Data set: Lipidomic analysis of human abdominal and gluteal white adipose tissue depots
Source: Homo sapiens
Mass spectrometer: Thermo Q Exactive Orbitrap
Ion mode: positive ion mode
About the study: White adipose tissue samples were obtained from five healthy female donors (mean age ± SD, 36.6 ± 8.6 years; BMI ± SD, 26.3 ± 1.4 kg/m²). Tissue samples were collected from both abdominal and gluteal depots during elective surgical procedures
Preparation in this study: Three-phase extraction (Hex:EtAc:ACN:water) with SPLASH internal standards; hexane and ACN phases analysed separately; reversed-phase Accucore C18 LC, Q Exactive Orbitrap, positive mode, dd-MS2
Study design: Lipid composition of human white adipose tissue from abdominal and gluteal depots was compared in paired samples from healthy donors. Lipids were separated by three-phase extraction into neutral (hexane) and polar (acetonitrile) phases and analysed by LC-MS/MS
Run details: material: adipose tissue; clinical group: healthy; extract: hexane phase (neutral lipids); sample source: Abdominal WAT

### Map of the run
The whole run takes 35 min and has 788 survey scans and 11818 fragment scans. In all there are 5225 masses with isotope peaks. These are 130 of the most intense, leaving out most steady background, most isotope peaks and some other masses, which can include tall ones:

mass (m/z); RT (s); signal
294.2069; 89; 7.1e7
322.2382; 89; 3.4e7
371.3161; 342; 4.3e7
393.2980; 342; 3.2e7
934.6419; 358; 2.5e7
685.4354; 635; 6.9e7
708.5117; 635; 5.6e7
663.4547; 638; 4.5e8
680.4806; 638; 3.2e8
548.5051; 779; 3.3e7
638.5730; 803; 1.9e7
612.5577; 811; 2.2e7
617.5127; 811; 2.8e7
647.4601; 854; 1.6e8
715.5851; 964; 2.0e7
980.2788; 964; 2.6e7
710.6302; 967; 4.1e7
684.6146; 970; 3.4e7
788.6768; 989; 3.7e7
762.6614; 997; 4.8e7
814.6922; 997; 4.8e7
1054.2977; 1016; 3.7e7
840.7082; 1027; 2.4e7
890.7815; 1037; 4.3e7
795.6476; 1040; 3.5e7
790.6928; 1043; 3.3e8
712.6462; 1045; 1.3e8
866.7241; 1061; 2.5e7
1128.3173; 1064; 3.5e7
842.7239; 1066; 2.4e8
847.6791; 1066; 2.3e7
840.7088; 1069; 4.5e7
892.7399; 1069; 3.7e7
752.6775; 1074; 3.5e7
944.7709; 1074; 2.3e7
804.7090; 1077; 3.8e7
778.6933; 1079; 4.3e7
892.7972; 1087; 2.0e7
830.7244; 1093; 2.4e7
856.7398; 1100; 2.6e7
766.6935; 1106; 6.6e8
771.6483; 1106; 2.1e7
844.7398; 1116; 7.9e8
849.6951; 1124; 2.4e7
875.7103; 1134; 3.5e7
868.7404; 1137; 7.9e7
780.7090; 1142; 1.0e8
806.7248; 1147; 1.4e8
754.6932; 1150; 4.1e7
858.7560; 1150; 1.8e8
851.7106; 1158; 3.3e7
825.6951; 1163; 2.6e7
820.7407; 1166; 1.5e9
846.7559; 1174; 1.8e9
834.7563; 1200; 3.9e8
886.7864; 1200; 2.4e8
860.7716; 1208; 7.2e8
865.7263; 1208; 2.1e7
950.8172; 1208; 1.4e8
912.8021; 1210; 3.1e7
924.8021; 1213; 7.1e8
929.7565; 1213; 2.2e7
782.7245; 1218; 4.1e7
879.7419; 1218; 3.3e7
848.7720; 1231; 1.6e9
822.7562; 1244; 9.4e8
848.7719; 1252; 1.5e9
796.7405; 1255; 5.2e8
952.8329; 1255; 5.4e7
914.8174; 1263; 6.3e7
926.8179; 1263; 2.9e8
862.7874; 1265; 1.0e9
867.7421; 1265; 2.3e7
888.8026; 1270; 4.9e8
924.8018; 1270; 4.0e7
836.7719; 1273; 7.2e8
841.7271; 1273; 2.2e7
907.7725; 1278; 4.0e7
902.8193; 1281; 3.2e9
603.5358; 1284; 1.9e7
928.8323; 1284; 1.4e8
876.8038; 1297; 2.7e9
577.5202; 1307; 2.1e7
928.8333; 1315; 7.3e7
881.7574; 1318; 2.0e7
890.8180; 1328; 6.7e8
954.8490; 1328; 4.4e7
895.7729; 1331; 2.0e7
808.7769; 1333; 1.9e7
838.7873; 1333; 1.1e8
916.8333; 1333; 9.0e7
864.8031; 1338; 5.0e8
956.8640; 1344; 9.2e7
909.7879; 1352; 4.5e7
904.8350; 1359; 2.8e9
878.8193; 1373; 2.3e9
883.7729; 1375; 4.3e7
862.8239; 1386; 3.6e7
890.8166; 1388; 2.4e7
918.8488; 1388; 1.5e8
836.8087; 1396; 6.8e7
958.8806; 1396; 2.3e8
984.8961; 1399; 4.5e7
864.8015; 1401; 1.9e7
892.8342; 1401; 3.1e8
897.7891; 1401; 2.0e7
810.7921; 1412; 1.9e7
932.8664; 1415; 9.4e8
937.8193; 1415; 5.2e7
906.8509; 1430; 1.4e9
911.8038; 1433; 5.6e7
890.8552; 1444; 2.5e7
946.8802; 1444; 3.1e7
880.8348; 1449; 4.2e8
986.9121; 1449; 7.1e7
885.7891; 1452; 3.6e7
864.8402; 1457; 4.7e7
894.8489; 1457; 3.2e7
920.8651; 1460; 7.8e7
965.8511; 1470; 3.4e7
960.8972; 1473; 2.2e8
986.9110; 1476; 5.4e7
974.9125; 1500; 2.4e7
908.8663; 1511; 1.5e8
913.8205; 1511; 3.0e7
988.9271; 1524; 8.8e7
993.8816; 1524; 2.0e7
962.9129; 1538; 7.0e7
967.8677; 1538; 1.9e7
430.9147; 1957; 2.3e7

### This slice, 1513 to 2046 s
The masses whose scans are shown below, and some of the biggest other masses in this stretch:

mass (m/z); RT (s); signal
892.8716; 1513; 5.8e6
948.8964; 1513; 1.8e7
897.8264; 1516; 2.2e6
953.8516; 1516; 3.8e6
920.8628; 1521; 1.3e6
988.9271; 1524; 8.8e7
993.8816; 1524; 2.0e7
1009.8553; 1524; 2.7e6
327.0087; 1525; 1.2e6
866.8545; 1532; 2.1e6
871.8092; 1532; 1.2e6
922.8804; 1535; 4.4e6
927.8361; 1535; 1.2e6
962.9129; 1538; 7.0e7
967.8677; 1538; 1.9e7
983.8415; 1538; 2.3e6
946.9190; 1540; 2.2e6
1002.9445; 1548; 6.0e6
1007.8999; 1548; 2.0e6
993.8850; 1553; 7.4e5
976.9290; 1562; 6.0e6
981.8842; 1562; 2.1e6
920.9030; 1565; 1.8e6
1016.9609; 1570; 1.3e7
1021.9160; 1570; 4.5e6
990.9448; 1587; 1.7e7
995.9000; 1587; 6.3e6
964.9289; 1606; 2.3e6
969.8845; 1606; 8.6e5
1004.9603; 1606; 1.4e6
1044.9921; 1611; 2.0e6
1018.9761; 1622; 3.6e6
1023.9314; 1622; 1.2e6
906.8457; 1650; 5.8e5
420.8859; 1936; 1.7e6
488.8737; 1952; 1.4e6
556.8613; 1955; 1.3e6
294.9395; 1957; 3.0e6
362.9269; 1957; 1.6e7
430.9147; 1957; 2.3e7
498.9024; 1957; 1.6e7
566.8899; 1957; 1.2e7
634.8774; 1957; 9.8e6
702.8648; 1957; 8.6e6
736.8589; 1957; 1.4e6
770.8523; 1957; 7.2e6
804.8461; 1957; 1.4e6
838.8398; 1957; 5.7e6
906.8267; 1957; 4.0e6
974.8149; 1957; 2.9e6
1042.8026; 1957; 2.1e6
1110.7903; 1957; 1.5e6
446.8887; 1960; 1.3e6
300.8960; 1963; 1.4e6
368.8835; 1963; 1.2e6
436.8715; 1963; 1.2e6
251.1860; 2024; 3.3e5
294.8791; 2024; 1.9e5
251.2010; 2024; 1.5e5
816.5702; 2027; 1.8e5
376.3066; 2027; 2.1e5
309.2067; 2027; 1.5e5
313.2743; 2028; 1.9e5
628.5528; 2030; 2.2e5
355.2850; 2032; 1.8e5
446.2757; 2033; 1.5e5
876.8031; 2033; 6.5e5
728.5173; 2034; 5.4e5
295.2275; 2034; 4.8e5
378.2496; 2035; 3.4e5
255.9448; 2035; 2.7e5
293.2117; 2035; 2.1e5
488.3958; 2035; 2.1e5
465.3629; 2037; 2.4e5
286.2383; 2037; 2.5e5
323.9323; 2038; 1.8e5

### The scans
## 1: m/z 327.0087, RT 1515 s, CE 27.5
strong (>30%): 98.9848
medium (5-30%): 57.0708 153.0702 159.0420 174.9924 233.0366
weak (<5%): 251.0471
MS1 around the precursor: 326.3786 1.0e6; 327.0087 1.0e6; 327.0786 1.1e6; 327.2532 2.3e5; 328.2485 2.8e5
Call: Best ion formula, uncertain: C9H19Cl3O4P+. The spectrum may be mixed.

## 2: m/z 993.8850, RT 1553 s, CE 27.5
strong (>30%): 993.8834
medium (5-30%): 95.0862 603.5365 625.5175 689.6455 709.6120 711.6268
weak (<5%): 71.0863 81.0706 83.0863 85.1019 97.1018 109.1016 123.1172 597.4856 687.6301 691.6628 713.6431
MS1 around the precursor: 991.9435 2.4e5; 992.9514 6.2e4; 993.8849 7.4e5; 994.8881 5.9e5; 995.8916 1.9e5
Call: Likely formula C63H118O6 ([M+Na]+, ion C63H118NaO6+). (p = 0.92). Class: Glycerolipids.
Peak formulas, by exact mass: 993.8834 C63H118NaO6+ precursor; 713.6431 C45H86NaO4+; 709.6120 C45H82NaO4+; 625.5175 C39H70NaO4+; 109.1016 C8H13+; 97.1018 C7H13+; 95.0862 C7H11+; 85.1019 C6H13+; 83.0863 C6H11+; 81.0706 C6H9+; 71.0863 C5H11+

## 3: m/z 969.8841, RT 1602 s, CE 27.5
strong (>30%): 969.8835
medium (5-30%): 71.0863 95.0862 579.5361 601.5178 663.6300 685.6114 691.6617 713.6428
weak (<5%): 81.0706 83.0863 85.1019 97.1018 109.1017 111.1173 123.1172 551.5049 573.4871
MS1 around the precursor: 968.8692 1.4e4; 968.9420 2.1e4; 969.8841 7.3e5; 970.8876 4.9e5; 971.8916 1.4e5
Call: Best ion formula, uncertain: C61H118NaO6+.
Peak formulas, by exact mass: 969.8835 C61H118NaO6+ precursor; 713.6428 C45H86NaO4+; 685.6114 C43H82NaO4+; 601.5178 C37H70NaO4+; 573.4871 C35H66NaO4+; 111.1173 C8H15+; 109.1017 C8H13+; 97.1018 C7H13+; 95.0862 C7H11+; 85.1019 C6H13+; 83.0863 C6H11+; 81.0706 C6H9+; 71.0863 C5H11+

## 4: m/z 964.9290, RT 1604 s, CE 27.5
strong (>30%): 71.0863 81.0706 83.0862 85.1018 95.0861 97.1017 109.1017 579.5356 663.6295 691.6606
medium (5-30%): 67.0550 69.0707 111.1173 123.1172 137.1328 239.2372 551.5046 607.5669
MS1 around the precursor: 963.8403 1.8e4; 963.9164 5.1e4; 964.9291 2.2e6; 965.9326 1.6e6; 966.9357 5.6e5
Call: [M+NH4]+ of TG 58:0, C61H118O6 (rule-based lipid annotation).
Peak formulas, by exact mass: 691.6606 C45H87O4+; 663.6295 C43H83O4+; 607.5669 C39H75O4+; 579.5356 C37H71O4+; 551.5046 C35H67O4+; 239.2372 C16H31O+; 137.1328 C10H17+; 111.1173 C8H15+; 109.1017 C8H13+; 97.1017 C7H13+; 95.0861 C7H11+; 85.1018 C6H13+; 83.0862 C6H11+; 81.0706 C6H9+; 71.0863 C5H11+; 69.0707 C5H9+; 67.0550 C5H7+

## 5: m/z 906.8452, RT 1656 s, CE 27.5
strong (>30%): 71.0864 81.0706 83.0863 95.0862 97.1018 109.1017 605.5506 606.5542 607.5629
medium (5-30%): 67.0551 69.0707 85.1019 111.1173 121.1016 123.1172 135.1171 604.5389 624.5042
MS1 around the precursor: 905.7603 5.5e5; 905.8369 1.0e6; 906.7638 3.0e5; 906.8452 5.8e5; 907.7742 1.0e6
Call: Ion formula C57H112NO6+; adduct and structure open. (p = 1.00). Class: Glycerolipids.
Peak formulas, by exact mass: 111.1173 C8H15+; 109.1017 C8H13+; 97.1018 C7H13+; 95.0862 C7H11+; 85.1019 C6H13+; 83.0863 C6H11+; 81.0706 C6H9+; 71.0864 C5H11+; 69.0707 C5H9+; 67.0551 C5H7+

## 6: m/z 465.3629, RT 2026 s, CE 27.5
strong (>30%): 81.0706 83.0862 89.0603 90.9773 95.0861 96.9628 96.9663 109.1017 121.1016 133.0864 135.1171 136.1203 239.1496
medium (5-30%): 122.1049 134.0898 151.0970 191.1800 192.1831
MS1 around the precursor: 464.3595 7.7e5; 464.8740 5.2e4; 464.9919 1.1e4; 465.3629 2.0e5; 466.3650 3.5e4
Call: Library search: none. No formula scored well. Low-mass fragments fit 133.0864 C6H13O3+, 109.1017 C8H13+, 95.0861 C7H11+, 89.0603 C4H9O2+, 83.0862 C6H11+, 81.0706 C6H9+. Possible markers: 133.0864 (polyethylene glycol unit), 89.0603 (polyethylene glycol unit).

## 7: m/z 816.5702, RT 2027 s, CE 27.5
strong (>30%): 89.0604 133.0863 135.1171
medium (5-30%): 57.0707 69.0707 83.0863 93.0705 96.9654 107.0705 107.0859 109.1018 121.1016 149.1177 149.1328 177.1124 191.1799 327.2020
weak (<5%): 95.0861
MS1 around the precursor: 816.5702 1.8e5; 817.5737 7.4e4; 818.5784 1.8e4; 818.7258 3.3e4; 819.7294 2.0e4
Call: Best ion formula, uncertain: C40H82NO15+. This spectrum alone may not be enough to confirm it. (p = 0.83).
Peak formulas, by exact mass: 327.2020 C14H31O8+; 191.1799 C14H23+; 177.1124 C8H17O4+; 133.0863 C6H13O3+; 109.1018 C8H13+; 107.0859 C8H11+; 107.0705 C4H11O3+; 95.0861 C7H11+; 93.0705 C7H9+; 89.0604 C4H9O2+; 83.0863 C6H11+; 69.0707 C5H9+; 57.0707 C4H9+
Chance of each structure for C40H78O15 [M+NH4]+: CCCCCCCC(=O)OCCOCCOCCOCCOCCOCCOCCOCCOCCOCCOCCOCCOC(=O)CCCCCCC: 0.31; CCCCCCCCCC(=O)OCCOCCOCCOCCOCCOCCOCCOCCOCCOCCOCCOCCOC(=O)CCCCC: 0.08; CCCCC(CC)C(=O)OCCOCCOCCOCCOCCOCCOCCOCCOCCOCCOCCOCCOC(=O)C(CC)CCCC: 0.08; CCCCCCCC(=O)OCCOCCOCCOCCOCCOCCOCCOCCOCCOCCOCCOCCOC(=O)C(CC)CCCC: 0.06; other: 0.47

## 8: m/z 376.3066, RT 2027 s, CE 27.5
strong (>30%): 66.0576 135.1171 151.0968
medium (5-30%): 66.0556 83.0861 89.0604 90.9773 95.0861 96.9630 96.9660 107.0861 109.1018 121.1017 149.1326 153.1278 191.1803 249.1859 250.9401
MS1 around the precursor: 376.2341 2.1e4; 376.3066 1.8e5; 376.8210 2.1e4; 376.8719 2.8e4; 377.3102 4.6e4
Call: Likely formula C20H38O5 ([M+NH4]+, ion C20H42NO5+). (p = 0.81).
Peak formulas, by exact mass: 191.1803 C14H23+; 153.1278 C10H17O+; 151.0968 C6H15O4+; 109.1018 C8H13+; 107.0861 C8H11+; 95.0861 C7H11+; 83.0861 C6H11+

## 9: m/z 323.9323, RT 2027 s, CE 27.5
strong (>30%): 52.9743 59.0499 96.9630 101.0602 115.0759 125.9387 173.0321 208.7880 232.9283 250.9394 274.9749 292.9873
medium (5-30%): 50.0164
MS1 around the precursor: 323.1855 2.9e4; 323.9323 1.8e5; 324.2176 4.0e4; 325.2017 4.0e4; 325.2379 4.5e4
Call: Likely inorganic or metal-containing ion. (p = 0.80)

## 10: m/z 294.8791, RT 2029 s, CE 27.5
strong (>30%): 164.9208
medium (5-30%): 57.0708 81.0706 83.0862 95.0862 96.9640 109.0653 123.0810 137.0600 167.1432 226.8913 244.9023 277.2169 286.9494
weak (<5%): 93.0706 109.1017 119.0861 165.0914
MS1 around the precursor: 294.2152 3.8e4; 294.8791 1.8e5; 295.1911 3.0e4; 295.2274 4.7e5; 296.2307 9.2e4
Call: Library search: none. No formula scored well. Low-mass fragments fit 83.0862 C6H11+, 81.0706 C6H9+, 57.0708 C4H9+. The spectrum may be mixed.

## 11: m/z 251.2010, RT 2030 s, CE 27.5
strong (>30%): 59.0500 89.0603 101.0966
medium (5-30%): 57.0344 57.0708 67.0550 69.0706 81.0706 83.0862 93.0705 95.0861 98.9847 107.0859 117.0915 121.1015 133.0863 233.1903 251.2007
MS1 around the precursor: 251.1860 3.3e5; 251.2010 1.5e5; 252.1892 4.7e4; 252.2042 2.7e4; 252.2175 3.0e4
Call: Likely formula C16H26O2 ([M+H]+, ion C16H27O2+). (p = 0.78) The spectrum may be mixed.
Peak formulas, by exact mass: 251.2007 C16H27O2+ precursor; 233.1903 C16H25O+ loss of H2O; 117.0915 C6H13O2+ loss of C10H14; 107.0859 C8H11+ loss of C8H16O2; 101.0966 C6H13O+ loss of C10H14O; 95.0861 C7H11+ loss of C9H16O2; 93.0705 C7H9+ loss of C9H18O2; 83.0862 C6H11+ loss of C10H16O2; 81.0706 C6H9+ loss of C10H18O2; 69.0706 C5H9+ loss of C11H18O2; 67.0550 C5H7+ loss of C11H20O2; 59.0500 C3H7O+ loss of C13H20O; 57.0708 C4H9+ loss of C12H18O2; 57.0344 C3H5O+ loss of C13H22O

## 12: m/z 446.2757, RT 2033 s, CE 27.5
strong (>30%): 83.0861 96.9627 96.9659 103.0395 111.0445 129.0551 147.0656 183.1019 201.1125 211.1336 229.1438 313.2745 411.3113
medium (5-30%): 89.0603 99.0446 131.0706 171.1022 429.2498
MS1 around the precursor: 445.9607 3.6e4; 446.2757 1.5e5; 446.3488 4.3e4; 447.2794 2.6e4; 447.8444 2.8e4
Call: Best ion formula, uncertain: C22H40NO8+. (p = 0.75).
Peak formulas, by exact mass: 429.2498 C22H37O8+ loss of NH3; 313.2745 C19H37O3+ loss of C3H3NO5; 229.1438 C12H21O4+; 211.1336 C12H19O3+; 201.1125 C10H17O4+; 183.1019 C10H15O3+; 171.1022 C9H15O3+; 147.0656 C6H11O4+; 131.0706 C6H11O3+; 129.0551 C6H9O3+; 111.0445 C6H7O2+; 103.0395 C4H7O3+; 99.0446 C5H7O2+; 89.0603 C4H9O2+; 83.0861 C6H11+

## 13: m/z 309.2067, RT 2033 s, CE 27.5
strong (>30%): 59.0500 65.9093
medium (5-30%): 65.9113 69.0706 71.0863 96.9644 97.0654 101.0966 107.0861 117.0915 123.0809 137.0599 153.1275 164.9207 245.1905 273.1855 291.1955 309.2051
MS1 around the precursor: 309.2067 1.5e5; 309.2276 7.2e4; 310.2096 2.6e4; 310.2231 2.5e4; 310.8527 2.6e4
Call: Ion formula C18H29O4+; adduct and structure open. (p = 0.96).
Peak formulas, by exact mass: 309.2051 C18H29O4+ precursor; 273.1855 C18H25O2+ loss of 2 H2O; 245.1905 C17H25O+ loss of CH2O2 + H2O; 153.1275 C10H17O+ loss of C8H12O3; 137.0599 C8H9O2+ loss of C10H20O2; 123.0809 C8H11O+ loss of C10H18O3; 117.0915 C6H13O2+ loss of C12H16O2; 107.0861 C8H11+; 101.0966 C6H13O+; 97.0654 C6H9O+; 71.0863 C5H11+; 69.0706 C5H9+; 59.0500 C3H7O+

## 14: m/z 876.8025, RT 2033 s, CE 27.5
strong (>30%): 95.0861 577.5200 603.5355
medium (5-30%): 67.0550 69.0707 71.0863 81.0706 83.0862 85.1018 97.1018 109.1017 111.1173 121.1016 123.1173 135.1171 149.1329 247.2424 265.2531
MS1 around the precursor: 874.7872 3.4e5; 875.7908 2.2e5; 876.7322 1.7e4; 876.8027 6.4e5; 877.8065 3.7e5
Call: Lipid: TG 52:2 (C55H102O6, [M+NH4]+).
Peak formulas, by exact mass: 603.5355 C39H71O4+; 577.5200 C37H69O4+; 265.2531 C18H33O+; 247.2424 C18H31+; 111.1173 C8H15+; 109.1017 C8H13+; 97.1018 C7H13+; 95.0861 C7H11+; 85.1018 C6H13+; 83.0862 C6H11+; 81.0706 C6H9+; 71.0863 C5H11+; 69.0707 C5H9+; 67.0550 C5H7+

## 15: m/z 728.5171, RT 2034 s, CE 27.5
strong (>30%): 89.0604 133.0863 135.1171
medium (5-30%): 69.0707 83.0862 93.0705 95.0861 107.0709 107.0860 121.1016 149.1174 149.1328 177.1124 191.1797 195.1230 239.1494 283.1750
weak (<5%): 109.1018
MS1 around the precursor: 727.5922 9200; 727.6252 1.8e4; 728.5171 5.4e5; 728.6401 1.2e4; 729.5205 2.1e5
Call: Best ion formula, uncertain: C36H74NO13+. This spectrum alone may not be enough to confirm it. (p = 0.81).
Peak formulas, by exact mass: 239.1494 C10H23O6+; 195.1230 C8H19O5+; 191.1797 C14H23+; 177.1124 C8H17O4+; 133.0863 C6H13O3+; 109.1018 C8H13+; 107.0860 C8H11+; 107.0709 C4H11O3+; 95.0861 C7H11+; 93.0705 C7H9+; 89.0604 C4H9O2+; 83.0862 C6H11+; 69.0707 C5H9+
Chance of each structure for C36H70O13 [M+NH4]+: CCCCCCCCCC(=O)OCCOCCOCCOCCOCCOCCOCCOCCOCCOCCOC(=O)CCCCC: 0.12; CCCCC(CC)C(=O)OCCOCCOCCOCCOCCOCCOCCOCCOCCOCCOC(=O)C(CC)CCCC: 0.08; CCCCCCCC(=O)OCCOCCOCCOCCOCCOCCOCCOCCOCCOCCOC(=O)C(CC)CCCC: 0.04; other: 0.76

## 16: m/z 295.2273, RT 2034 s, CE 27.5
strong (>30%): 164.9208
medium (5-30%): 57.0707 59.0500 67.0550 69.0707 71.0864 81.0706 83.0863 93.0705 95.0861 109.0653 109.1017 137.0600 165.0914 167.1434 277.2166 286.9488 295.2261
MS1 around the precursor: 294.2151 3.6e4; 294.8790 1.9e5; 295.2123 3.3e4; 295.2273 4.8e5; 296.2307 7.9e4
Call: Likely formula C18H30O3 ([M+H]+, ion C18H31O3+). (p = 0.77).
Peak formulas, by exact mass: 295.2261 C18H31O3+ precursor; 277.2166 C18H29O2+ loss of H2O; 167.1434 C11H19O+ loss of C7H12O2; 165.0914 C10H13O2+ loss of C8H18O; 137.0600 C8H9O2+ loss of C10H22O; 109.1017 C8H13+ loss of C10H18O3; 109.0653 C7H9O+ loss of C11H22O2; 95.0861 C7H11+; 93.0705 C7H9+; 83.0863 C6H11+; 81.0706 C6H9+; 71.0864 C5H11+; 69.0707 C5H9+; 67.0550 C5H7+; 59.0500 C3H7O+; 57.0707 C4H9+

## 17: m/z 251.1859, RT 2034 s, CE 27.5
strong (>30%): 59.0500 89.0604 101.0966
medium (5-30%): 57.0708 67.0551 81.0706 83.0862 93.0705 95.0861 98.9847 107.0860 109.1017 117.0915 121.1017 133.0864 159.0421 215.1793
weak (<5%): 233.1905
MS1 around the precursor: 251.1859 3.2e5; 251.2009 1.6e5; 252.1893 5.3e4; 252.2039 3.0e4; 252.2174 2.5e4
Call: Likely formula C12H26O5 ([M+H]+, ion C12H27O5+). (p = 0.98).
Peak formulas, by exact mass: 133.0864 C6H13O3+ loss of C6H14O2; 117.0915 C6H13O2+ loss of C6H14O3; 109.1017 C8H13+; 107.0860 C8H11+; 101.0966 C6H13O+ loss of C6H14O4; 95.0861 C7H11+; 93.0705 C7H9+; 89.0604 C4H9O2+ loss of C8H18O3; 83.0862 C6H11+; 81.0706 C6H9+; 67.0551 C5H7+; 59.0500 C3H7O+ loss of C9H20O4; 57.0708 C4H9+ loss of C8H18O5

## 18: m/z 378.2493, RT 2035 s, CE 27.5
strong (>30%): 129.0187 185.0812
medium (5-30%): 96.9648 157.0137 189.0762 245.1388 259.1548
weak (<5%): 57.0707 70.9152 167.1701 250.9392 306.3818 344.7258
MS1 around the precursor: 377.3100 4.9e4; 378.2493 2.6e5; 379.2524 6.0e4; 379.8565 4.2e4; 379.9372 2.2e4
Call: [M+NH4]+ of C18H32O7, probably Tributyl citrate, CCCCOC(=O)CC(O)(CC(=O)OCCCC)C(=O)OCCCC. (p = 0.71). Class: Carboxylic acids and derivatives.
Peak formulas, by exact mass: 259.1548 C13H23O5+ loss of C5H13NO2; 245.1388 C12H21O5+ loss of C6H15NO2; 189.0762 C8H13O5+ loss of C10H23NO2; 185.0812 C9H13O4+; 157.0137 C6H5O5+; 129.0187 C5H5O4+; 57.0707 C4H9+
Chance of each structure for C18H32O7 [M+NH4]+: Tributyl citrate, CCCCOC(=O)CC(O)(CC(=O)OCCCC)C(=O)OCCCC: 0.71; tris(2-methylpropyl) 2-hydroxypropane-1,2,3-tricarboxylate, CC(C)COC(=O)CC(O)(CC(=O)OCC(C)C)C(=O)OCC(C)C: 0.05; dibutyl 2-(1-butylperoxyethenyl)-2-hydroxybutanedioate, C=C(OOCCCC)C(O)(CC(=O)OCCCC)C(=O)OCCCC: 0.03; other: 0.21

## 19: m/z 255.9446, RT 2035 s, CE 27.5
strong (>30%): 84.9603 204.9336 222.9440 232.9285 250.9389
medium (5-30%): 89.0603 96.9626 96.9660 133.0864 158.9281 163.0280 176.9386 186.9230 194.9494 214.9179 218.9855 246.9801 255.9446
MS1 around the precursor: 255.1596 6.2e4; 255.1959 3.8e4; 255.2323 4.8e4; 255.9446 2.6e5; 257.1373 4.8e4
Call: Likely inorganic or metal-containing ion. (p = 0.80)

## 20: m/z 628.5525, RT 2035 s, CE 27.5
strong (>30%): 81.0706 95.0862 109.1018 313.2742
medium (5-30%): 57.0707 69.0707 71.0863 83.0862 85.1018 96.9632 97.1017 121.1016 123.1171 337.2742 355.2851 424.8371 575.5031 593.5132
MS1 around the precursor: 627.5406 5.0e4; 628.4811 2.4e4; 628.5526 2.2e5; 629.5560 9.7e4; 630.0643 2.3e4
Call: Best ion formula, uncertain: C37H74NO6+.
Peak formulas, by exact mass: 355.2851 C21H39O4+; 337.2742 C21H37O3+; 313.2742 C19H37O3+; 109.1018 C8H13+; 97.1017 C7H13+; 95.0862 C7H11+; 85.1018 C6H13+; 83.0862 C6H11+; 81.0706 C6H9+; 71.0863 C5H11+; 69.0707 C5H9+; 57.0707 C4H9+

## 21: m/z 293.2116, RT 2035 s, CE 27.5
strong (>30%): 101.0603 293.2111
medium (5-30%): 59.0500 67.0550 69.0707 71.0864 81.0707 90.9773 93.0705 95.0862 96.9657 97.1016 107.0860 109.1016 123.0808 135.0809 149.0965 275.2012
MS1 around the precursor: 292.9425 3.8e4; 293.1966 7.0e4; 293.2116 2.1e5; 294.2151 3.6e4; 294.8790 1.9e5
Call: Ion formula C18H29O3+; adduct and structure open. (p = 1.00).
Peak formulas, by exact mass: 293.2111 C18H29O3+ precursor; 275.2012 C18H27O2+ loss of H2O; 149.0965 C10H13O+ loss of C8H16O2; 135.0809 C9H11O+ loss of C9H18O2; 123.0808 C8H11O+ loss of C10H18O2; 109.1016 C8H13+ loss of C10H16O3; 107.0860 C8H11+ loss of C10H18O3; 101.0603 C5H9O2+ loss of C13H20O; 97.1016 C7H13+ loss of C11H16O3; 95.0862 C7H11+ loss of C11H18O3; 93.0705 C7H9+; 81.0707 C6H9+; 71.0864 C5H11+; 69.0707 C5H9+; 67.0550 C5H7+; 59.0500 C3H7O+

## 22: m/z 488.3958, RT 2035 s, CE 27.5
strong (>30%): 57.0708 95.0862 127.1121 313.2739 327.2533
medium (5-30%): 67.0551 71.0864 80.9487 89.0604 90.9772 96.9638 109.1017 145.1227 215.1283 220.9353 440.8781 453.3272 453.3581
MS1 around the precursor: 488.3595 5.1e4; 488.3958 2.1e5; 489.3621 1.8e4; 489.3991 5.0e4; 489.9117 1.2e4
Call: Ion formula C27H54NO6+; adduct and structure open. (p = 1.00). Class: Glycerolipids.
Peak formulas, by exact mass: 453.3581 C27H49O5+ loss of H2O + NH3; 215.1283 C11H19O4+; 145.1227 C8H17O2+; 127.1121 C8H15O+; 109.1017 C8H13+; 95.0862 C7H11+; 71.0864 C5H11+; 67.0551 C5H7+; 57.0708 C4H9+

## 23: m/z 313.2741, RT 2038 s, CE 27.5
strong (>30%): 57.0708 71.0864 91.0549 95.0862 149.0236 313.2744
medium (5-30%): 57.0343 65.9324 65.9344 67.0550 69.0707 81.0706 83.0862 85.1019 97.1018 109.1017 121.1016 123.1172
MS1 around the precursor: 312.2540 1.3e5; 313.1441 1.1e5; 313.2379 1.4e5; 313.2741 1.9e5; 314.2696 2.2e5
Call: Ion formula C19H37O3+; adduct and structure open. May be an in-source fragment. (p = 1.00).
Peak formulas, by exact mass: 313.2744 C19H37O3+ precursor; 109.1017 C8H13+; 97.1018 C7H13+; 95.0862 C7H11+; 91.0549 C7H7+; 85.1019 C6H13+; 83.0862 C6H11+; 81.0706 C6H9+; 71.0864 C5H11+; 69.0707 C5H9+; 67.0550 C5H7+; 57.0708 C4H9+; 57.0343 C3H5O+

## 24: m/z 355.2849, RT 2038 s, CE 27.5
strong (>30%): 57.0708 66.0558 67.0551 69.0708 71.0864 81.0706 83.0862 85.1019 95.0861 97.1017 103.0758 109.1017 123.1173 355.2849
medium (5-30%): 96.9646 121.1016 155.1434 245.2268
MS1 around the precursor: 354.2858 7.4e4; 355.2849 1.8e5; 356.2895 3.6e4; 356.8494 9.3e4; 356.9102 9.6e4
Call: Ion formula C21H39O4+; adduct and structure open. May be an in-source fragment. (p = 1.00).
Peak formulas, by exact mass: 355.2849 C21H39O4+ precursor; 245.2268 C18H29+; 155.1434 C10H19O+; 109.1017 C8H13+; 103.0758 C5H11O2+; 97.1017 C7H13+; 95.0861 C7H11+; 85.1019 C6H13+; 83.0862 C6H11+; 81.0706 C6H9+; 71.0864 C5H11+; 69.0708 C5H9+; 67.0551 C5H7+; 57.0708 C4H9+

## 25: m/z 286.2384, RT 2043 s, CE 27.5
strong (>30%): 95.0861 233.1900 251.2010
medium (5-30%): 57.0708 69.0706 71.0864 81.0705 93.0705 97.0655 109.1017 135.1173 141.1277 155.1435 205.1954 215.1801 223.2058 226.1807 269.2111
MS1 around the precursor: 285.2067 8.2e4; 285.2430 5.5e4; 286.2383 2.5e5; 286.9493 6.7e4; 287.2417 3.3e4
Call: Ion formula C16H32NO3+; adduct and structure open. (p = 0.97).
Peak formulas, by exact mass: 251.2010 C16H27O2+ loss of H2O + NH3; 226.1807 C13H24NO2+ loss of C3H8O; 223.2058 C15H27O+ loss of CH5NO2; 215.1801 C16H23+; 205.1954 C15H25+; 155.1435 C10H19O+ loss of C6H13NO2; 141.1277 C9H17O+ loss of C7H15NO2; 109.1017 C8H13+ loss of C8H19NO3; 97.0655 C6H9O+ loss of C10H23NO2; 95.0861 C7H11+ loss of C9H21NO3; 93.0705 C7H9+; 81.0705 C6H9+; 71.0864 C5H11+; 69.0706 C5H9+; 57.0708 C4H9+

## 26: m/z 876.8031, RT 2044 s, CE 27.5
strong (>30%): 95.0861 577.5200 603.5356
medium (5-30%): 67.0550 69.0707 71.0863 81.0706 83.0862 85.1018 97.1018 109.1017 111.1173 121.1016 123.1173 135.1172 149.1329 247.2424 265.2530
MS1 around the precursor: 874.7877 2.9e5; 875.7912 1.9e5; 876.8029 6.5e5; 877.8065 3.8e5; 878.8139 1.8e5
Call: triacylglycerol; TG 52:2; C55H102O6; [M+NH4]+.
Peak formulas, by exact mass: 603.5356 C39H71O4+; 577.5200 C37H69O4+; 265.2530 C18H33O+; 247.2424 C18H31+; 111.1173 C8H15+; 109.1017 C8H13+; 97.1018 C7H13+; 95.0861 C7H11+; 85.1018 C6H13+; 83.0862 C6H11+; 81.0706 C6H9+; 71.0863 C5H11+; 69.0707 C5H9+; 67.0550 C5H7+

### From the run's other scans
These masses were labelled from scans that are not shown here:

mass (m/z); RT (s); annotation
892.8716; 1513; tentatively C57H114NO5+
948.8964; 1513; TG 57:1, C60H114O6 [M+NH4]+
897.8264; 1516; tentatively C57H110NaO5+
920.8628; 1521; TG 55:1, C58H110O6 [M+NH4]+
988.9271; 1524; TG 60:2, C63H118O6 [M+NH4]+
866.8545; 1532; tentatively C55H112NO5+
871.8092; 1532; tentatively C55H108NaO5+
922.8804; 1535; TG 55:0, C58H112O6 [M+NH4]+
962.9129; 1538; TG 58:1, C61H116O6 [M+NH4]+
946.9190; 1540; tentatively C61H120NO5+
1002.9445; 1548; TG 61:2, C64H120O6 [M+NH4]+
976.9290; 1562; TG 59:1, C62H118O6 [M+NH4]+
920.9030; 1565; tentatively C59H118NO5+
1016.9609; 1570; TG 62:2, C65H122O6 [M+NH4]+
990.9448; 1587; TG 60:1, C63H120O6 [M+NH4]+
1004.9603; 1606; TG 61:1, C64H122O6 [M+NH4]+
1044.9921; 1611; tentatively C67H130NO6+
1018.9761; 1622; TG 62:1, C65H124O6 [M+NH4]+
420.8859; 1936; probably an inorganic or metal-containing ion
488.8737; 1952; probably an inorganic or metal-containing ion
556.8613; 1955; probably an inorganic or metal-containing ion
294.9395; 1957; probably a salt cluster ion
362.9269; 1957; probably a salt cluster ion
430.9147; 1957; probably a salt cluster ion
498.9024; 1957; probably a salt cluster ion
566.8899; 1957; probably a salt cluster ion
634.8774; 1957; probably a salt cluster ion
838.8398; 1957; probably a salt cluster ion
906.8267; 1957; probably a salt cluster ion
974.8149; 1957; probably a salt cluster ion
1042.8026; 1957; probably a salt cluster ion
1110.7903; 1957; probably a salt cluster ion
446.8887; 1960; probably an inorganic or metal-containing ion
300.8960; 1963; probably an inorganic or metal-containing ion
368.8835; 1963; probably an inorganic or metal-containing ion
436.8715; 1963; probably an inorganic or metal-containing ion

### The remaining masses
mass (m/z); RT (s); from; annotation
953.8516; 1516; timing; probably [M+Na]+ of the molecule that gives 948.8964 (TG 57:1)
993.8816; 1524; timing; probably [M+Na]+ of the molecule that gives 988.9271 (TG 60:2)
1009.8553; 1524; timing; probably [M+K]+ of the molecule that gives 988.9271 (TG 60:2)
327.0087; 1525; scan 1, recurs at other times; tentatively C9H19Cl3O4P+ (the spectrum may be mixed) (perhaps background, or a peak's tail)
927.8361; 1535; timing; probably [M+Na]+ of the molecule that gives 922.8804 (TG 55:0)
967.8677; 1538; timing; probably [M+Na]+ of the molecule that gives 962.9129 (TG 58:1)
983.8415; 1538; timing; probably [M+K]+ of the molecule that gives 962.9129 (TG 58:1)
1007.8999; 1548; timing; probably [M+Na]+ of the molecule that gives 1002.9445 (TG 61:2)
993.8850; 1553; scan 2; probably C63H118O6 [M+Na]+
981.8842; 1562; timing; probably [M+Na]+ of the molecule that gives 976.9290 (TG 59:1)
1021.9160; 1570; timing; probably [M+Na]+ of the molecule that gives 1016.9609 (TG 62:2)
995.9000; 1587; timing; probably [M+Na]+ of the molecule that gives 990.9448 (TG 60:1)
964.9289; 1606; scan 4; TG 58:0, C61H118O6 [M+NH4]+
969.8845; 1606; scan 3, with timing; probably [M+Na]+ of the molecule that gives 964.9289 (TG 58:0)
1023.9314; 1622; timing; probably [M+Na]+ of the molecule that gives 1018.9761 (TG 62:1)
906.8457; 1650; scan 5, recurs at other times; C57H112NO6+ (perhaps background, or a peak's tail)
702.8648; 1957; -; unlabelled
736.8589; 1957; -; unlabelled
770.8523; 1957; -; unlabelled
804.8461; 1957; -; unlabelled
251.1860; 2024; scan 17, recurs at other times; probably C12H26O5 [M+H]+ (perhaps background, or a peak's tail)
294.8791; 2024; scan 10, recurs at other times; unlabelled (perhaps background, or a peak's tail)
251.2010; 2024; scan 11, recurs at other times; probably C16H26O2 [M+H]+ (the spectrum may be mixed) (perhaps background, or a peak's tail)
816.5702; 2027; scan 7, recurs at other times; tentatively C40H82NO15+ (perhaps background, or a peak's tail)
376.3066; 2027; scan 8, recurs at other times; probably C20H38O5 [M+NH4]+ (perhaps background, or a peak's tail)
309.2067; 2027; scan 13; C18H29O4+
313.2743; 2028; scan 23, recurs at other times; C19H37O3+ (perhaps background, or a peak's tail)
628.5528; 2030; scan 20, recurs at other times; tentatively C37H74NO6+ (perhaps background, or a peak's tail)
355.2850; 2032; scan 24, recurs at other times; C21H39O4+ (perhaps background, or a peak's tail)
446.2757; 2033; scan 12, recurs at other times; tentatively C22H40NO8+ (perhaps background, or a peak's tail)
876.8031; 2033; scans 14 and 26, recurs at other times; TG 52:2, C55H102O6 [M+NH4]+ (perhaps background, or a peak's tail)
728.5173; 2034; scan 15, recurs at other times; tentatively C36H74NO13+ (perhaps background, or a peak's tail)
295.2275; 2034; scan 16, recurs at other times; probably C18H30O3 [M+H]+ (perhaps background, or a peak's tail)
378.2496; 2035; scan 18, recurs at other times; likely Tributyl citrate, C18H32O7 [M+NH4]+, usually a lab contaminant (perhaps background, or a peak's tail)
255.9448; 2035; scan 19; probably an inorganic or metal-containing ion
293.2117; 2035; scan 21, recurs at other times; C18H29O3+ (perhaps background, or a peak's tail)
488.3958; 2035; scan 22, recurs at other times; C27H54NO6+ (perhaps background, or a peak's tail)
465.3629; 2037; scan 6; unlabelled
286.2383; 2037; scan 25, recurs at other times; C16H32NO3+ (perhaps background, or a peak's tail)
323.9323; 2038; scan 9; probably an inorganic or metal-containing ion

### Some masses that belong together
- At 1513 s, 2 masses probably come from one molecule, TG 57:1 (C60H114O6): 948.8964 [M+NH4]+ and 953.8516 [M+Na]+.
- At 1524 s, 3 masses probably come from one molecule, TG 60:2 (C63H118O6): 988.9271 [M+NH4]+, 993.8816 [M+Na]+ and 1009.8553 [M+K]+.
- At 1535 s, 2 masses probably come from one molecule, TG 55:0 (C58H112O6): 922.8804 [M+NH4]+ and 927.8361 [M+Na]+.
- At 1538 s, 3 masses probably come from one molecule, TG 58:1 (C61H116O6): 962.9129 [M+NH4]+, 967.8677 [M+Na]+ and 983.8415 [M+K]+.
- At 1548 s, 2 masses probably come from one molecule, TG 61:2 (C64H120O6): 1002.9445 [M+NH4]+ and 1007.8999 [M+Na]+.
- At 1562 s, 2 masses probably come from one molecule, TG 59:1 (C62H118O6): 976.9290 [M+NH4]+ and 981.8842 [M+Na]+.
- At 1570 s, 2 masses probably come from one molecule, TG 62:2 (C65H122O6): 1016.9609 [M+NH4]+ and 1021.9160 [M+Na]+.
- At 1587 s, 2 masses probably come from one molecule, TG 60:1 (C63H120O6): 990.9448 [M+NH4]+ and 995.9000 [M+Na]+.
- At 1606 s, 2 masses probably come from one molecule, TG 58:0 (C61H118O6): 964.9289 [M+NH4]+ and 969.8845 [M+Na]+.
- At 1622 s, 2 masses probably come from one molecule, TG 62:1 (C65H124O6): 1018.9761 [M+NH4]+ and 1023.9314 [M+Na]+.